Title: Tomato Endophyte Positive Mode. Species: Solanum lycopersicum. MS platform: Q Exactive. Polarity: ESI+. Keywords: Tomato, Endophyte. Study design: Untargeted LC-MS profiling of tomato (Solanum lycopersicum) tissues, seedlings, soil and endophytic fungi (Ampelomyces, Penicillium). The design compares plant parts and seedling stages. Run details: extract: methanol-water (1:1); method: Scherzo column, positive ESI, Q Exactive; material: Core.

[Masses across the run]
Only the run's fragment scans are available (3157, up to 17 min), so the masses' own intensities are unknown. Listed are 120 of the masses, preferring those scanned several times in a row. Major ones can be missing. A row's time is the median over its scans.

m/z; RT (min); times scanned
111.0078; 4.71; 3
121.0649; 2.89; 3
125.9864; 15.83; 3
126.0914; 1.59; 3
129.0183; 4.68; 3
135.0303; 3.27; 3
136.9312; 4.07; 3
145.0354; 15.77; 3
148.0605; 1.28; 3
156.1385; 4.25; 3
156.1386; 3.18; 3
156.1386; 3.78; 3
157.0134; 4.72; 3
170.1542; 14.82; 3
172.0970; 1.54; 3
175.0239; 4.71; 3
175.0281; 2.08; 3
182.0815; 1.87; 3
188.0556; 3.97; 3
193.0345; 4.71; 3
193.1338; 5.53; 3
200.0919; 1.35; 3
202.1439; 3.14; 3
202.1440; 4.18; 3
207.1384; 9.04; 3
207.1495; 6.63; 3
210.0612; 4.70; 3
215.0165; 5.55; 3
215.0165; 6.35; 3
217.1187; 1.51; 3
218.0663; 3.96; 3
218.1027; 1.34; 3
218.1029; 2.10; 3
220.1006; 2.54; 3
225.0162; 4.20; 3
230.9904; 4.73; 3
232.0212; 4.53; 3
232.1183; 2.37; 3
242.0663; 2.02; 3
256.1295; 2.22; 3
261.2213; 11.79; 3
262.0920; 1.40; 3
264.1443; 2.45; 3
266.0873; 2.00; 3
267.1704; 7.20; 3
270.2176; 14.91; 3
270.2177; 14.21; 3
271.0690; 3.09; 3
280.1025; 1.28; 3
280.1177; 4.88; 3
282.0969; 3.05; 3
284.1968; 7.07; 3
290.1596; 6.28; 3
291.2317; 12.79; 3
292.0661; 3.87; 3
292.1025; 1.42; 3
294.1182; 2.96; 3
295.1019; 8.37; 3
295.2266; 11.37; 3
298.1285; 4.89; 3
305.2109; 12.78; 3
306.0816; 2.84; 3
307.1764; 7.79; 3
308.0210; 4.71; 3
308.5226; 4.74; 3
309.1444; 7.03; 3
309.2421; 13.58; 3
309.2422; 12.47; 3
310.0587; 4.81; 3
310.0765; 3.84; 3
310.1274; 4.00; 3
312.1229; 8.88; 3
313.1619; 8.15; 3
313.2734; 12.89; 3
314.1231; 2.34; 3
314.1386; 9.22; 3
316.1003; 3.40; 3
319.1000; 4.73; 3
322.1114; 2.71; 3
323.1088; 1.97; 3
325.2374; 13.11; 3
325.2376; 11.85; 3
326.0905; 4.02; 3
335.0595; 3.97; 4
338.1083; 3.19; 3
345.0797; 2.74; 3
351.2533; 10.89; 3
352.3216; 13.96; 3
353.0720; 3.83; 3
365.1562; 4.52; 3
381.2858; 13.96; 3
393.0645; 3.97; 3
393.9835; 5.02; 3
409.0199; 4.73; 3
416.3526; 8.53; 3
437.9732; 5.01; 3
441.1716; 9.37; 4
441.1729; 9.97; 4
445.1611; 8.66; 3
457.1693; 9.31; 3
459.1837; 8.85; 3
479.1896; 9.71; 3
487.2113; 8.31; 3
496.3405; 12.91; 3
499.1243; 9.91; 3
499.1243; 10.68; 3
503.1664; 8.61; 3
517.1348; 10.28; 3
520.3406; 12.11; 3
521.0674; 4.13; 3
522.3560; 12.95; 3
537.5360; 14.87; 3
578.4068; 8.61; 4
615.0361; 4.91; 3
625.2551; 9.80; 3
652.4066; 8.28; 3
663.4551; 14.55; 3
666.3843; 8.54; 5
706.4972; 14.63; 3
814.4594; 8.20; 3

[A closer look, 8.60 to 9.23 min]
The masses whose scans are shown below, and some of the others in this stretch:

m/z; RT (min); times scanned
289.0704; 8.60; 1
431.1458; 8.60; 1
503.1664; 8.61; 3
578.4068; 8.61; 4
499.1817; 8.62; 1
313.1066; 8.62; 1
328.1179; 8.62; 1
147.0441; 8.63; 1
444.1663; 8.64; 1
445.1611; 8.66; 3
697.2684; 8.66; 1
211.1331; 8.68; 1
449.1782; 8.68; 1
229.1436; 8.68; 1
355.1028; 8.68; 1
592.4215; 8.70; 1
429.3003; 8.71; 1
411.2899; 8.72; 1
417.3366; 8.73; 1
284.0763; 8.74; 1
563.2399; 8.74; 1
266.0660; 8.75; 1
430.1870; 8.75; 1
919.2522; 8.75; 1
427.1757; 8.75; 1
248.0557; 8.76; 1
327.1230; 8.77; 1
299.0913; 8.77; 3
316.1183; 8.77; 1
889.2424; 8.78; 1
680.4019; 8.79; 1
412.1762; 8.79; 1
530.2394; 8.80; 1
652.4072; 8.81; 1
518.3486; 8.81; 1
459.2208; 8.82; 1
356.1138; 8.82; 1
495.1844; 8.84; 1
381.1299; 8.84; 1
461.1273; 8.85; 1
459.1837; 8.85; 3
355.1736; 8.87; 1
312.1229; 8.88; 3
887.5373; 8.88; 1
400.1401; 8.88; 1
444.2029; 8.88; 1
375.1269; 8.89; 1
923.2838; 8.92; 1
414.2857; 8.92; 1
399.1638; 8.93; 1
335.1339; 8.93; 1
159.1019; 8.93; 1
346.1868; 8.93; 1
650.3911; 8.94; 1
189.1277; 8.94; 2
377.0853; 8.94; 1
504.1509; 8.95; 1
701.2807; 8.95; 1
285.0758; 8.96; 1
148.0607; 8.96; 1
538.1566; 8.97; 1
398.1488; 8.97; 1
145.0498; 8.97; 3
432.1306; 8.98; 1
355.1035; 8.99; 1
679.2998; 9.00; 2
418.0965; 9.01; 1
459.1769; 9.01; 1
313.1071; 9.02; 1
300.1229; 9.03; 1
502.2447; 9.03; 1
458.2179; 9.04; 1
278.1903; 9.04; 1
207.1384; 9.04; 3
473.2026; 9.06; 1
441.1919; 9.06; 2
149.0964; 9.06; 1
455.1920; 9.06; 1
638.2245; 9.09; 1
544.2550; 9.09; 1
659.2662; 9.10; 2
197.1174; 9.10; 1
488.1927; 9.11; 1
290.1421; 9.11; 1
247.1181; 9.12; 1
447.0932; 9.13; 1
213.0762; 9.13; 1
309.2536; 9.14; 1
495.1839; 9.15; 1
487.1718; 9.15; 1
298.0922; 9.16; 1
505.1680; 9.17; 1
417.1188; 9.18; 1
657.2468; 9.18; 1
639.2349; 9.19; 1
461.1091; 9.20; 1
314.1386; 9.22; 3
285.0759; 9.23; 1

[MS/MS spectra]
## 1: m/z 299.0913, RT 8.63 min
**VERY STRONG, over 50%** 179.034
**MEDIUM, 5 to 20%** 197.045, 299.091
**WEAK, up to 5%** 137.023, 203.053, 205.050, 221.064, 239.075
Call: Tentative composition C17H15O5+.
Annotated peaks:
- 179.034 C9H7O4+
- 197.045 C9H9O5+
- 299.091 C17H15O5+ precursor

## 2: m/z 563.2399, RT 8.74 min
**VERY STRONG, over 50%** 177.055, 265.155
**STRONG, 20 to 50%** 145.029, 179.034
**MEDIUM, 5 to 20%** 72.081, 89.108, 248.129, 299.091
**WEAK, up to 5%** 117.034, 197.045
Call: Fragments with one fitting formula: 89.108 C4H13N2+, 72.081 C4H10N+. Ranked ion formulas (unconfirmed): C31H35N2O8+, score 0.27. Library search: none.

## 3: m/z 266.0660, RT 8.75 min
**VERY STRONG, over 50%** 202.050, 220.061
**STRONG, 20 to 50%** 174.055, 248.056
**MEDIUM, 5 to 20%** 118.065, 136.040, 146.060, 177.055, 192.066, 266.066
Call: Ion formula C12H12NO6+; adduct and structure open.
Annotated peaks:
- 118.065 C8H8N+
- 136.040 C7H6NO2+
- 146.060 C9H8NO+
- 174.055 C10H8NO2+
- 177.055 C10H9O3+
- 192.066 C10H10NO3+
- 202.050 C11H8NO3+
- 220.061 C11H10NO4+
- 248.056 C12H10NO5+
- 266.066 C12H12NO6+ precursor

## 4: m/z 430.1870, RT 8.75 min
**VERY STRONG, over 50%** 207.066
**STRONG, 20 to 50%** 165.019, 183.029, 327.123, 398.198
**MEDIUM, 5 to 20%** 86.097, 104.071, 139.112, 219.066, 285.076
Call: Tentative composition C23H28NO7+. This ion alone may not settle the call.
Annotated peaks:
- 86.097 C5H12N+
- 104.071 C4H10NO2+
- 139.112 C9H15O+
- 165.019 C8H5O4+
- 183.029 C8H7O5+
- 207.066 C11H11O4+
- 219.066 C12H11O4+
- 285.076 C16H13O5+
- 327.123 C19H19O5+

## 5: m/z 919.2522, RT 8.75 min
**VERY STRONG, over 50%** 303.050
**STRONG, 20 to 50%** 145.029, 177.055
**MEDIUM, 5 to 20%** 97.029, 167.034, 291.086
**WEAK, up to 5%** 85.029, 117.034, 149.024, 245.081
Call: Ion formula C42H47O23+; adduct and structure open.
Annotated peaks:
- 85.029 C4H5O2+
- 97.029 C5H5O2+
- 145.029 C9H5O2+
- 167.034 C8H7O4+
- 177.055 C10H9O3+
- 245.081 C14H13O4+
- 291.086 C15H15O6+
- 303.050 C15H11O7+

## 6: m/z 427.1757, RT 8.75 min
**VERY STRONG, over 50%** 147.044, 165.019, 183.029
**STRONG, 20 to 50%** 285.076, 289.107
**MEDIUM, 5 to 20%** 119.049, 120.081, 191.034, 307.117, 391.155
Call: Ion formula C24H27O7+; adduct and structure open. Likely class: Flavonoids.
Annotated peaks:
- 119.049 C8H7O+
- 147.044 C9H7O2+
- 165.019 C8H5O4+
- 183.029 C8H7O5+
- 191.034 C10H7O4+
- 285.076 C16H13O5+
- 289.107 C16H17O5+
- 307.117 C16H19O6+
- 391.155 C24H23O5+

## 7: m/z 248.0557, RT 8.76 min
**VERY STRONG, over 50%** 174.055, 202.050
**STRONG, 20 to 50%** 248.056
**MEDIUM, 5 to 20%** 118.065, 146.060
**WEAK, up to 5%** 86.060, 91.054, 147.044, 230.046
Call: Ion formula C12H10NO5+; adduct and structure open.
Annotated peaks:
- 118.065 C8H8N+
- 146.060 C9H8NO+
- 147.044 C9H7O2+
- 174.055 C10H8NO2+
- 202.050 C11H8NO3+
- 230.046 C12H8NO4+
- 248.056 C12H10NO5+ precursor

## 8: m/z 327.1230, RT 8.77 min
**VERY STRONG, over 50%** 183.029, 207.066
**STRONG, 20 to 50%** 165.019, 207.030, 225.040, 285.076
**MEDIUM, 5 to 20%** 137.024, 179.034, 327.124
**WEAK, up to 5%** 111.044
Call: Likely formula C19H18O5 ([M+H]+, ion C19H19O5+). Likely class: Flavonoids.
Candidates for C19H18O5 [M+H]+, with the chance of each:
- O=C1CC(c2ccc(O)cc2)Oc2c(CC3CC3)c(O)cc(O)c21, p=0.28
- CC=CCc1c(O)cc(O)c2c1OC(c1ccc(O)cc1)CC2=O, p=0.20
- other, p=0.52
Annotated peaks:
- 111.044 C6H7O2+
- 137.024 C7H5O3+
- 165.019 C8H5O4+
- 179.034 C9H7O4+
- 183.029 C8H7O5+
- 207.030 C10H7O5+
- 207.066 C11H11O4+
- 285.076 C16H13O5+
- 327.124 C19H19O5+ precursor

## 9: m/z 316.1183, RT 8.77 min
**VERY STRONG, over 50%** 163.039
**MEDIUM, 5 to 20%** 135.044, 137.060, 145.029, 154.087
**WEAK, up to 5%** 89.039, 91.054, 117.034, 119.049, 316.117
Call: Ion formula C17H18NO5+; adduct and structure open.
Annotated peaks:
- 117.034 C8H5O+
- 135.044 C8H7O2+
- 137.060 C8H9O2+
- 145.029 C9H5O2+
- 154.087 C8H12NO2+
- 163.039 C9H7O3+
- 316.117 C17H18NO5+ precursor

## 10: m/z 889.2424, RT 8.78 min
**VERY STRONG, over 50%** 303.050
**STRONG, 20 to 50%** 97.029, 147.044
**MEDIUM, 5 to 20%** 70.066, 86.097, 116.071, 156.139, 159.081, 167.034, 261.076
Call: Fragments with one fitting formula: 156.139 C9H18NO+, 116.071 C5H10NO2+, 97.029 C5H5O2+, 86.097 C5H12N+, 70.066 C4H8N+. Often a marker: 86.097 (leucine or isoleucine immonium); isomers are possible. No confident formula. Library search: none.

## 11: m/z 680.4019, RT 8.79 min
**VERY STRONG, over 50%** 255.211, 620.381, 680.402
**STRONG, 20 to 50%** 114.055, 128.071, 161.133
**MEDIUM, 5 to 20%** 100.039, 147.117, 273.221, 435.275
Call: Precursor loses C2H4O2 to 620.381. Ranked ion formulas (unconfirmed): C36H58NO11+, score 0.82. If C36H58NO11+: assigned ions: 620.381 C34H54NO9+, 435.275 C25H39O6+, 273.221 C19H29O+, 255.211 C19H27+, 161.133 C12H17+, 147.117 C11H15+, 128.071 C6H10NO2+, 114.055 C5H8NO2+, 100.039 C4H6NO2+. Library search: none.

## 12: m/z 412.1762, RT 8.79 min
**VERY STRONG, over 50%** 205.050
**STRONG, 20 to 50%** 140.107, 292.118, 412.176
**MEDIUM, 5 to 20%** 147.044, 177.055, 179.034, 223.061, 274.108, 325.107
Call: Tentative composition C23H26NO6+.
Annotated peaks:
- 140.107 C8H14NO+
- 147.044 C9H7O2+
- 177.055 C10H9O3+
- 179.034 C9H7O4+
- 205.050 C11H9O4+
- 223.061 C11H11O5+
- 274.108 C15H16NO4+
- 292.118 C15H18NO5+
- 325.107 C19H17O5+
- 412.176 C23H26NO6+ precursor

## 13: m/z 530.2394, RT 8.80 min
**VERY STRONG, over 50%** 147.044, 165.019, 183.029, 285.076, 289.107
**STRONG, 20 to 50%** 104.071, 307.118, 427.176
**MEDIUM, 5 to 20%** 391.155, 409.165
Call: Tentative composition C28H36NO9+.
Annotated peaks:
- 104.071 C4H10NO2+
- 147.044 C9H7O2+
- 165.019 C8H5O4+
- 183.029 C8H7O5+
- 285.076 C16H13O5+
- 289.107 C16H17O5+
- 307.118 C16H19O6+
- 409.165 C24H25O6+
- 427.176 C24H27O7+

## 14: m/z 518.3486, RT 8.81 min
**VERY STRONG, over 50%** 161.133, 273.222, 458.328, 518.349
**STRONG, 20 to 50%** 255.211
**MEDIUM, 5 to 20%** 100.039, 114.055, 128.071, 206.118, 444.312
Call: Ion formula C30H48NO6+; adduct and structure open. Likely class: Steroids and steroid derivatives.
Annotated peaks:
- 100.039 C4H6NO2+
- 114.055 C5H8NO2+
- 128.071 C6H10NO2+
- 161.133 C12H17+
- 206.118 C12H16NO2+
- 255.211 C19H27+
- 273.222 C19H29O+
- 444.312 C27H42NO4+
- 458.328 C28H44NO4+
- 518.349 C30H48NO6+ precursor

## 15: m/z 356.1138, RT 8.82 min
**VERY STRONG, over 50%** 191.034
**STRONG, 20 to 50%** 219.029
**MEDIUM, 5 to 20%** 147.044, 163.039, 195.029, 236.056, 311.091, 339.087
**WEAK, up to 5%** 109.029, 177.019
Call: [M+H]+ of C19H17NO6; a weak lead is O=C1CCC(c2c(O)cc3c(c2O)C(=O)CC(c2ccc(O)cc2)O3)N1 or something close to it. Likely class: Flavonoids.
Candidates for C19H17NO6 [M+H]+, with the chance of each:
- O=C1CCC(c2c(O)cc3c(c2O)C(=O)CC(c2ccc(O)cc2)O3)N1, p=0.44
- O=C1CCC(c2c(O)cc(O)c3c2OC(c2ccc(O)cc2)CC3=O)N1, p=0.19
- other, p=0.37
Annotated peaks:
- 109.029 C6H5O2+
- 147.044 C9H7O2+
- 163.039 C9H7O3+
- 191.034 C10H7O4+
- 195.029 C9H7O5+
- 219.029 C11H7O5+
- 236.056 C11H10NO5+
- 311.091 C18H15O5+
- 339.087 C19H15O6+

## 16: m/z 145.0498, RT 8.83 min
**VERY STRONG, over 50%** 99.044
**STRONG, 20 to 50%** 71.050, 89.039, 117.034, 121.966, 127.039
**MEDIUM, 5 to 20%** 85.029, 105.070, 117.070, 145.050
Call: Ion formula C6H9O4+; adduct and structure open. This scan alone may not settle the call.
Annotated peaks:
- 71.050 C4H7O+
- 85.029 C4H5O2+
- 99.044 C5H7O2+
- 127.039 C6H7O3+
- 145.050 C6H9O4+ precursor

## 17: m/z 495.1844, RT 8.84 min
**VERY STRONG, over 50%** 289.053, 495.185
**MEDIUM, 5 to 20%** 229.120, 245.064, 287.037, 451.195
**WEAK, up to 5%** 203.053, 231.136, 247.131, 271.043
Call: Likely formula C22H32O11 ([M+Na]+, ion C22H32NaO11+). Likely class: Prenol lipids.
Annotated peaks:
- 229.120 C13H18NaO2+
- 231.136 C13H20NaO2+
- 245.064 C8H14NaO7+
- 247.131 C13H20NaO3+
- 287.037 C9H12NaO9+
- 289.053 C9H14NaO9+
- 451.195 C21H32NaO9+
- 495.185 C22H32NaO11+ precursor

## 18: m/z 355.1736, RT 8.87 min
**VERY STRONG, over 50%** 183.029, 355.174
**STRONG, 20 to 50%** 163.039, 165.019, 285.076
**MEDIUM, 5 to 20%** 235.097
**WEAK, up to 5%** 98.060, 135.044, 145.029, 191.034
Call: Fragments with one fitting formula: 98.060 C5H8NO+. Ranked ion formulas (unconfirmed): C16H28NaO7+, score 0.16. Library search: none.

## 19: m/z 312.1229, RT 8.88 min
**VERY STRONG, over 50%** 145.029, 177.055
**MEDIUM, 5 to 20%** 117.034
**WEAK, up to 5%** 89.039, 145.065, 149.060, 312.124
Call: Ion formula C18H18NO4+; adduct and structure open.
Annotated peaks:
- 117.034 C8H5O+
- 145.029 C9H5O2+
- 149.060 C9H9O2+
- 177.055 C10H9O3+
- 312.124 C18H18NO4+ precursor

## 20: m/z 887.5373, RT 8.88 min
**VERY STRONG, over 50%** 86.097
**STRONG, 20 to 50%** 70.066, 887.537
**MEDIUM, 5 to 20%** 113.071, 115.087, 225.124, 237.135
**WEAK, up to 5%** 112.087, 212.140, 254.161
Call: Tentative composition C43H71N10O10+.
Annotated peaks:
- 70.066 C4H8N+
- 86.097 C5H12N+
- 113.071 C5H9N2O+
- 115.087 C5H11N2O+
- 225.124 C11H17N2O3+
- 237.135 C11H17N4O2+
- 254.161 C11H20N5O2+
- 887.537 C43H71N10O10+ precursor

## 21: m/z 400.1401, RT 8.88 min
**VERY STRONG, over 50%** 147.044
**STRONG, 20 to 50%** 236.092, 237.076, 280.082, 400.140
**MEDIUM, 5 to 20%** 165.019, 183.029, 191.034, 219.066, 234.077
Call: Likely formula C21H21NO7 ([M+H]+, ion C21H22NO7+).
Annotated peaks:
- 147.044 C9H7O2+
- 165.019 C8H5O4+
- 183.029 C8H7O5+
- 191.034 C10H7O4+
- 219.066 C12H11O4+
- 234.077 C12H12NO4+
- 236.092 C12H14NO4+
- 237.076 C12H13O5+
- 280.082 C13H14NO6+
- 400.140 C21H22NO7+ precursor

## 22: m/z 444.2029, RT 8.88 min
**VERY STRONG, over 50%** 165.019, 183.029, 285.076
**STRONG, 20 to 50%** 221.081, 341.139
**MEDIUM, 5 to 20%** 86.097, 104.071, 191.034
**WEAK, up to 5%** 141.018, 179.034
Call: Ranked ion formulas (unconfirmed): C24H30NO7+, score 0.82. If C24H30NO7+: assigned ions: 341.139 C20H21O5+, 285.076 C16H13O5+, 221.081 C12H13O4+, 191.034 C10H7O4+, 183.029 C8H7O5+, 179.034 C9H7O4+, 165.019 C8H5O4+. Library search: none.

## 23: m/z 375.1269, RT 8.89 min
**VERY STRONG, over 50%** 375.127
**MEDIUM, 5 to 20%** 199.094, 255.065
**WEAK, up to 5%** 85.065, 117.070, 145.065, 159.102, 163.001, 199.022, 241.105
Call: Likely formula C14H24O10 ([M+Na]+, ion C14H24NaO10+).
Annotated peaks:
- 145.065 C10H9O+
- 159.102 C8H15O3+
- 199.022 C6H8NaO6+
- 199.094 C8H16NaO4+
- 241.105 C10H18NaO5+
- 375.127 C14H24NaO10+ precursor

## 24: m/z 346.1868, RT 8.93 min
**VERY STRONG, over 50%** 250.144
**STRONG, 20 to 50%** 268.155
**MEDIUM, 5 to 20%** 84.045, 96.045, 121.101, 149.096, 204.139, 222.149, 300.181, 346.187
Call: Likely formula C16H27NO7 ([M+H]+, ion C16H28NO7+). Likely class: Carboxylic acids and derivatives.
Annotated peaks:
- 84.045 C4H6NO+
- 96.045 C5H6NO+
- 121.101 C9H13+
- 149.096 C10H13O+
- 204.139 C13H18NO+
- 222.149 C13H20NO2+
- 250.144 C14H20NO3+
- 268.155 C14H22NO4+
- 300.181 C15H26NO5+
- 346.187 C16H28NO7+ precursor

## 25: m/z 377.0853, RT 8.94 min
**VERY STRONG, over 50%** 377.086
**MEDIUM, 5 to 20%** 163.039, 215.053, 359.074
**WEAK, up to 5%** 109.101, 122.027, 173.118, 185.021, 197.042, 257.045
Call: Chlorogenic Acid, O=C(C=Cc1ccc(O)c(O)c1)OC1CC(O)(C(=O)O)CC(O)C1O or a close isomer (C16H18O9, [M+Na]+).
Candidates for C16H18O9 [M+Na]+, with the chance of each:
- Chlorogenic Acid, O=C(C=Cc1ccc(O)c(O)c1)OC1CC(O)(C(=O)O)CC(O)C1O, p=0.14
- Cryptochlorogenic acid, O=C(C=Cc1ccc(O)c(O)c1)OC1C(O)CC(O)(C(=O)O)CC1O, p=0.12
- O=COC1(O)CC(O)C(OC(=O)C=Cc2ccc(O)c(O)c2)C(O)C1, p=0.03
- other, p=0.71
Annotated peaks:
- 109.101 C8H13+
- 163.039 C9H7O3+
- 185.021 C9H6NaO3+
- 197.042 C7H10NaO5+
- 215.053 C7H12NaO6+
- 257.045 C14H9O5+
- 359.074 C16H16NaO8+
- 377.086 C16H18NaO9+ precursor

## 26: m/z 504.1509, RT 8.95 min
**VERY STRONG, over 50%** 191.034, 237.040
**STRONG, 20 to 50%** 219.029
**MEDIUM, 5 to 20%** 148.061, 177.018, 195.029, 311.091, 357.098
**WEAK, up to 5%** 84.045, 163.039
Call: Ion formula C24H26NO11+; adduct and structure open.
Annotated peaks:
- 84.045 C4H6NO+
- 148.061 C5H10NO4+
- 163.039 C9H7O3+
- 177.018 C9H5O4+
- 191.034 C10H7O4+
- 195.029 C9H7O5+
- 219.029 C11H7O5+
- 237.040 C11H9O6+
- 311.091 C18H15O5+
- 357.098 C19H17O7+

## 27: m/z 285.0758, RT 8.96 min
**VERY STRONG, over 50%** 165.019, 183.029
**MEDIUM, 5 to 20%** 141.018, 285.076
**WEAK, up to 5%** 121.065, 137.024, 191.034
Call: Ion formula C16H13O5+; adduct and structure open. Possibly formed in the source.
Annotated peaks:
- 141.018 C6H5O4+
- 165.019 C8H5O4+
- 183.029 C8H7O5+
- 285.076 C16H13O5+ precursor

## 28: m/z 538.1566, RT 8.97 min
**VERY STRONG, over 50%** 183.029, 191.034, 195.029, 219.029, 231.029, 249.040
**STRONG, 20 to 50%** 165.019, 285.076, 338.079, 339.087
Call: Tentative composition C24H28NO13+.
Annotated peaks:
- 165.019 C8H5O4+
- 183.029 C8H7O5+
- 191.034 C10H7O4+
- 195.029 C9H7O5+
- 219.029 C11H7O5+
- 231.029 C12H7O5+
- 249.040 C12H9O6+
- 285.076 C16H13O5+
- 338.079 C19H14O6+•
- 339.087 C19H15O6+

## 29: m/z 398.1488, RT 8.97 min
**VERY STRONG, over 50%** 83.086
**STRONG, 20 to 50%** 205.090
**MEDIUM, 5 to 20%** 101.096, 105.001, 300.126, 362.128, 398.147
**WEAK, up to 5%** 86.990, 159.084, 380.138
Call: Ranked ion formulas (unconfirmed): C15H28NO9S+, score 0.65. Top candidate: [M+H]+ of C15H27NO9S. If C15H28NO9S+: assigned ions: 362.128 C15H24NO7S+, 300.126 C14H22NO4S+, 205.090 C9H17O3S+, 105.001 C3H5O2S+, 101.096 C6H13O+, 86.990 C3H3OS+, 83.086 C6H11+. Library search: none.

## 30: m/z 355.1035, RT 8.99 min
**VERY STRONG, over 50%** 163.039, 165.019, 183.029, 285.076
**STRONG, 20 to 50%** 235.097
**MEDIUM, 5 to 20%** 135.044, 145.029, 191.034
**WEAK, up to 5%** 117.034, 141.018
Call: Appears at about the same time as scan 25, and together they fit one molecule, C16H18O9, as [M+Na]+ there and [M+H]+ here. Tentatively Chlorogenic Acid, O=C(C=Cc1ccc(O)c(O)c1)OC1CC(O)(C(=O)O)CC(O)C1O (C16H18O9, [M+H]+).
Candidates for C16H18O9 [M+H]+, with the chance of each:
- Chlorogenic Acid, O=C(C=Cc1ccc(O)c(O)c1)OC1CC(O)(C(=O)O)CC(O)C1O, p=0.57
- Cryptochlorogenic acid, O=C(C=Cc1ccc(O)c(O)c1)OC1C(O)CC(O)(C(=O)O)CC1O, p=0.10
- 1-Caffeoylquinic acid, O=C(C=Cc1ccc(O)c(O)c1)OC1(C(=O)O)CC(O)C(O)C(O)C1, p=0.07
- O=C(O)C1(O)CC(O)C(O)C(O)(C(=O)C=Cc2ccc(O)c(O)c2)C1, p=0.04
- O=C(C=Cc1ccc(O)c(O)c1)OC1CC(O)CC(O)(C(=O)O)C1O, p=0.03
- other, p=0.19
Annotated peaks:
- 117.034 C8H5O+
- 135.044 C8H7O2+
- 141.018 C6H5O4+
- 145.029 C9H5O2+
- 163.039 C9H7O3+
- 165.019 C8H5O4+
- 183.029 C8H7O5+
- 191.034 C10H7O4+
- 235.097 C13H15O4+

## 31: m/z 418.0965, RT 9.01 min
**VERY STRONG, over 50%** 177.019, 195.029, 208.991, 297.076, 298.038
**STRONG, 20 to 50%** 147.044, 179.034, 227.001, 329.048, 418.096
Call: Tentative composition C20H20NO7S+.
Annotated peaks:
- 147.044 C9H7O2+
- 177.019 C9H5O4+
- 179.034 C9H7O4+
- 195.029 C9H7O5+
- 208.991 C9H5O4S+
- 227.001 C9H7O5S+
- 297.076 C17H13O5+
- 298.038 C12H12NO6S+
- 329.048 C17H13O5S+
- 418.096 C20H20NO7S+ precursor

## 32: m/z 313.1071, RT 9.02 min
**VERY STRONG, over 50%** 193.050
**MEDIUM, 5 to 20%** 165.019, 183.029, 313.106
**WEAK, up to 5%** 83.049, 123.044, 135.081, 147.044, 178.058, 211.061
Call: Tentative composition C18H17O5+.
Annotated peaks:
- 165.019 C8H5O4+
- 183.029 C8H7O5+
- 193.050 C10H9O4+
- 313.106 C18H17O5+ precursor

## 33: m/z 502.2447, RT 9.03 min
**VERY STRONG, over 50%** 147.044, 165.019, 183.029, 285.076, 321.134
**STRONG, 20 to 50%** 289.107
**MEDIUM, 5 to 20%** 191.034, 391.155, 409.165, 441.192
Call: Likely formula C27H32O8 ([M+NH4]+, ion C27H36NO8+).
Annotated peaks:
- 147.044 C9H7O2+
- 165.019 C8H5O4+
- 183.029 C8H7O5+
- 191.034 C10H7O4+
- 285.076 C16H13O5+
- 289.107 C16H17O5+
- 321.134 C17H21O6+
- 391.155 C24H23O5+
- 409.165 C24H25O6+
- 441.192 C25H29O7+

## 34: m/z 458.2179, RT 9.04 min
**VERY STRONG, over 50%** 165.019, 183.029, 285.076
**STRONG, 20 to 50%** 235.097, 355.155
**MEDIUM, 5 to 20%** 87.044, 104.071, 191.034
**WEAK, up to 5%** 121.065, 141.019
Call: Tentative composition C25H32NO7+.
Annotated peaks:
- 87.044 C4H7O2+
- 104.071 C4H10NO2+
- 165.019 C8H5O4+
- 183.029 C8H7O5+
- 191.034 C10H7O4+
- 235.097 C13H15O4+
- 285.076 C16H13O5+
- 355.155 C21H23O5+

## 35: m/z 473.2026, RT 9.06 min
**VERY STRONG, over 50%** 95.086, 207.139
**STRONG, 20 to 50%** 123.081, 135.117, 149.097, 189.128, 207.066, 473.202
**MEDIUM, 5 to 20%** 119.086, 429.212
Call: Likely formula C22H32O11 ([M+H]+, ion C22H33O11+).
Annotated peaks:
- 95.086 C7H11+
- 119.086 C9H11+
- 123.081 C8H11O+
- 135.117 C10H15+
- 149.097 C10H13O+
- 189.128 C13H17O+
- 207.066 C11H11O4+
- 207.139 C13H19O2+
- 429.212 C21H33O9+
- 473.202 C22H33O11+ precursor

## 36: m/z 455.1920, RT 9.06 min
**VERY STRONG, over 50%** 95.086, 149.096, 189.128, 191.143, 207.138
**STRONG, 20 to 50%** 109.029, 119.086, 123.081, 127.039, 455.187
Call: Appears at about the same time as scan 35, and the two masses fit one molecule, C22H32O11, as [M+H]+ there and [M+H-H2O]+ here. So this ion is probably C22H31O10+.
Annotated peaks:
- 95.086 C7H11+
- 109.029 C6H5O2+
- 119.086 C9H11+
- 123.081 C8H11O+
- 127.039 C6H7O3+
- 149.096 C10H13O+
- 189.128 C13H17O+
- 191.143 C13H19O+
- 207.138 C13H19O2+
- 455.187 C22H31O10+ precursor

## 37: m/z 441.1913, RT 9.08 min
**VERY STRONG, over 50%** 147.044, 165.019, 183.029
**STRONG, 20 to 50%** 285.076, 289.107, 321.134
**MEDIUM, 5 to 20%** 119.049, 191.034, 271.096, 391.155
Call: Likely formula C25H28O7 ([M+H]+, ion C25H29O7+).
Annotated peaks:
- 119.049 C8H7O+
- 147.044 C9H7O2+
- 165.019 C8H5O4+
- 183.029 C8H7O5+
- 191.034 C10H7O4+
- 271.096 C16H15O4+
- 285.076 C16H13O5+
- 289.107 C16H17O5+
- 321.134 C17H21O6+
- 391.155 C24H23O5+

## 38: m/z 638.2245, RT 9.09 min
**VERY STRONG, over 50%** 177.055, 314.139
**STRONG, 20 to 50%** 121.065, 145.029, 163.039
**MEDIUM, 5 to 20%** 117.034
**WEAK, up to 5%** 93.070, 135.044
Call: Tentative composition C33H36NO12+.
Annotated peaks:
- 117.034 C8H5O+
- 121.065 C8H9O+
- 135.044 C8H7O2+
- 145.029 C9H5O2+
- 163.039 C9H7O3+
- 177.055 C10H9O3+
- 314.139 C18H20NO4+

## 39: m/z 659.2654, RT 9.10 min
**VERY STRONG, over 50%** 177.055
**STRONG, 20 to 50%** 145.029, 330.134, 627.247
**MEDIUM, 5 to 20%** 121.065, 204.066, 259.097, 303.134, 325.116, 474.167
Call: Fragments with one fitting formula: 121.065 C8H9O+. No confident formula. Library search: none.

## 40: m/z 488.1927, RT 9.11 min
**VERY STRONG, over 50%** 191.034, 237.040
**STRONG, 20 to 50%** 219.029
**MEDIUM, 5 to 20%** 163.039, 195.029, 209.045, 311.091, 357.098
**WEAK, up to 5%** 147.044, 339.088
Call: Ranked ion formulas (unconfirmed): C25H30NO9+, score 0.84. If C25H30NO9+: peaks explained: 357.098 C19H17O7+, 339.088 C19H15O6+, 311.091 C18H15O5+, 237.040 C11H9O6+, 219.029 C11H7O5+, 209.045 C10H9O5+, 195.029 C9H7O5+, 191.034 C10H7O4+, 163.039 C9H7O3+. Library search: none.

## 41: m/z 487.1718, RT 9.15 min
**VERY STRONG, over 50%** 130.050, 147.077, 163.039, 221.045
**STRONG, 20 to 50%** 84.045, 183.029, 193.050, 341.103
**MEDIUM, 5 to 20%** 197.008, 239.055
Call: Tentative composition C24H27N2O9+.
Annotated peaks:
- 84.045 C4H6NO+
- 130.050 C5H8NO3+
- 147.077 C5H11N2O3+
- 163.039 C9H7O3+
- 183.029 C8H7O5+
- 193.050 C10H9O4+
- 197.008 C8H5O6+
- 221.045 C11H9O5+
- 239.055 C11H11O6+
- 341.103 C19H17O6+

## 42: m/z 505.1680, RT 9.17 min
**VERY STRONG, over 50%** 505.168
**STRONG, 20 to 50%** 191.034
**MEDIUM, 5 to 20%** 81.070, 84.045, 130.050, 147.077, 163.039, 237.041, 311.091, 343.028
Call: Fragments with one fitting formula: 147.077 C5H11N2O3+, 130.050 C5H8NO3+, 84.045 C4H6NO+, 81.070 C6H9+. Often a marker: 84.045 (glutamate or glutamine fragment); isomers are possible. No confident formula. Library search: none.

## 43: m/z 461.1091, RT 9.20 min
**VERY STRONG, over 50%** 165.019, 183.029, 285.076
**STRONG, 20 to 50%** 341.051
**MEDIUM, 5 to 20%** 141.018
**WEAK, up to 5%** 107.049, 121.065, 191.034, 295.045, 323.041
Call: Tentative composition C22H21O11+.
Annotated peaks:
- 141.018 C6H5O4+
- 165.019 C8H5O4+
- 183.029 C8H7O5+
- 191.034 C10H7O4+
- 285.076 C16H13O5+
- 341.051 C14H13O10+

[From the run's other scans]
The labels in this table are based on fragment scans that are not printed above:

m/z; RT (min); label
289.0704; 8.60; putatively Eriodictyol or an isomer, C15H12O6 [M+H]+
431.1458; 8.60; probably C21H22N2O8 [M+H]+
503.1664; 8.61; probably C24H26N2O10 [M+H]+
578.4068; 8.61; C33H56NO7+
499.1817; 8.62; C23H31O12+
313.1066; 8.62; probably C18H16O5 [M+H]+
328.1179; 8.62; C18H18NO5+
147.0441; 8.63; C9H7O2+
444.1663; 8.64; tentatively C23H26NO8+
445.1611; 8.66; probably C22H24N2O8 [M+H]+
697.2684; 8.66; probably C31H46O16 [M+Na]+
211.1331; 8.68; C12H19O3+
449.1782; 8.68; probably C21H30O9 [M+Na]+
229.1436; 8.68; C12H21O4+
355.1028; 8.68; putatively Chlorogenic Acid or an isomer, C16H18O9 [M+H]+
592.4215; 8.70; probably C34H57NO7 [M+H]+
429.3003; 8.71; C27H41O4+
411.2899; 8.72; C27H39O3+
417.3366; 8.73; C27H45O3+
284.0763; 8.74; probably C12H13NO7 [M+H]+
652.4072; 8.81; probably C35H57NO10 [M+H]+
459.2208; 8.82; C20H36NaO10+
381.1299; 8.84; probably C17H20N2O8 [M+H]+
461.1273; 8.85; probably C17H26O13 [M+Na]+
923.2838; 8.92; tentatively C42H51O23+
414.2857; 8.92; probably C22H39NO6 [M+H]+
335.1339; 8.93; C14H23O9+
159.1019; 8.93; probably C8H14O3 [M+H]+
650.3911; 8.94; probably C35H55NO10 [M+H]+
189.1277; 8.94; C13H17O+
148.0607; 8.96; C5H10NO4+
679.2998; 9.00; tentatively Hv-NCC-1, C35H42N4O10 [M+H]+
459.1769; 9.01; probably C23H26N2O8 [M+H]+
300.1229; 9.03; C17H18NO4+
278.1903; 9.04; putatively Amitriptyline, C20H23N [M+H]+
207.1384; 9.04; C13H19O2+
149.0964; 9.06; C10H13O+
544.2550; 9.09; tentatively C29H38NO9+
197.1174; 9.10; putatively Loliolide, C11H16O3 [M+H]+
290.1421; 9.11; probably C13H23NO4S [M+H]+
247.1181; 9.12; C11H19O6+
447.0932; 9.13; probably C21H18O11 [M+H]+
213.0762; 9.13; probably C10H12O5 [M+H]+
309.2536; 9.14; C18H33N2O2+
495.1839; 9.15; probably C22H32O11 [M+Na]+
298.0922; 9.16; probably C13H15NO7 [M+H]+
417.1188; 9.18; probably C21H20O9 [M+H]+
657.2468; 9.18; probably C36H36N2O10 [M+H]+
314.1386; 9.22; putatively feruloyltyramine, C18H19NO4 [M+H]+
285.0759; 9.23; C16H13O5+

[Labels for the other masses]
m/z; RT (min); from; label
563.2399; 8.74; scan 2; unassigned
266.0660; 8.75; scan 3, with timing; probably [M+H-H2O]+ of the molecule that gives 284.0763 (C12H13NO7)
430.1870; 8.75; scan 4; tentatively C23H28NO7+
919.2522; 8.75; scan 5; C42H47O23+
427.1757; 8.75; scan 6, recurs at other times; C24H27O7+ (perhaps background, or a peak's tail)
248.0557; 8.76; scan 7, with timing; probably [M+H-2H2O]+ of the molecule that gives 284.0763 (C12H13NO7)
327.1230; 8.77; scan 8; probably C19H18O5 [M+H]+
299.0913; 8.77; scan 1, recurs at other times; tentatively C17H15O5+ (perhaps background, or a peak's tail)
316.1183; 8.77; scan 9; C17H18NO5+
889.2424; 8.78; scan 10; unassigned
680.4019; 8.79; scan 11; unassigned
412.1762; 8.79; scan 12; tentatively C23H26NO6+
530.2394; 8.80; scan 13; tentatively C28H36NO9+
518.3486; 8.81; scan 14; C30H48NO6+
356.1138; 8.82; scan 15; tentatively O=C1CCC(c2c(O)cc3c(c2O)C(=O)CC(c2ccc(O)cc2)O3)N1 or an isomer, C19H17NO6 [M+H]+
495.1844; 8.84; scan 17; probably C22H32O11 [M+Na]+
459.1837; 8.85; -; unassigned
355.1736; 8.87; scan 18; unassigned
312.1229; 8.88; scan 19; C18H18NO4+
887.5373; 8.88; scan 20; tentatively C43H71N10O10+
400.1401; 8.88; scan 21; probably C21H21NO7 [M+H]+
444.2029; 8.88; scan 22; unassigned
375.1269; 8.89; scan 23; probably C14H24O10 [M+Na]+
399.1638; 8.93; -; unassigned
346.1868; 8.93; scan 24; probably C16H27NO7 [M+H]+
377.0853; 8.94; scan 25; Chlorogenic Acid or an isomer, C16H18O9 [M+Na]+
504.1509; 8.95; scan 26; C24H26NO11+
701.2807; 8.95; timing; probably [M+Na]+ of the molecule that gives 679.2998 (tentatively Hv-NCC-1)
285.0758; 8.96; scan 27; C16H13O5+
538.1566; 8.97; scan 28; tentatively C24H28NO13+
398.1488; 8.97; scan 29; unassigned
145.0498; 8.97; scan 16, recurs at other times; probably C6H9O4+ (perhaps background, or a peak's tail)
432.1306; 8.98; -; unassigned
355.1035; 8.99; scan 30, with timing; probably [M+H]+ of the molecule that gives 377.0853 (Chlorogenic Acid or an isomer)
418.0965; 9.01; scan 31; tentatively C20H20NO7S+
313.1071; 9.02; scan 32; tentatively C18H17O5+
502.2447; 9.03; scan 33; probably C27H32O8 [M+NH4]+
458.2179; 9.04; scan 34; tentatively C25H32NO7+
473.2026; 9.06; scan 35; probably C22H32O11 [M+H]+
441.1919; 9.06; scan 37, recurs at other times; probably C25H28O7 [M+H]+ (perhaps background, or a peak's tail)
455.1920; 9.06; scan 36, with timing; probably [M+H-H2O]+ of the molecule that gives 473.2026 (C22H32O11)
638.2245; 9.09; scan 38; tentatively C33H36NO12+
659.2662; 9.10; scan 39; unassigned
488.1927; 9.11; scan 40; unassigned
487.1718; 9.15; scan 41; tentatively C24H27N2O9+
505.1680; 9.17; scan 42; unassigned
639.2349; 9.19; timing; probably [M+H-H2O]+ of the molecule that gives 657.2468 (C36H36N2O10)
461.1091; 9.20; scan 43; tentatively C22H21O11+

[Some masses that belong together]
- At 8.74 min, 3 masses probably come from one molecule, C12H13NO7: 284.0763 [M+H]+, 266.0660 [M+H-H2O]+ and 248.0557 [M+H-2H2O]+.
- At 8.94 min, 2 masses probably come from one molecule, Chlorogenic Acid or an isomer (C16H18O9): 377.0853 [M+Na]+ and 355.1035 [M+H]+.
- At 9.00 min, 2 masses probably come from one molecule, tentatively Hv-NCC-1 (C35H42N4O10): 679.2998 [M+H]+ and 701.2807 [M+Na]+.
- At 9.06 min, 2 masses probably come from one molecule, C22H32O11: 473.2026 [M+H]+ and 455.1920 [M+H-H2O]+.
- At 9.18 min, 2 masses probably come from one molecule, C36H36N2O10: 657.2468 [M+H]+ and 639.2349 [M+H-H2O]+.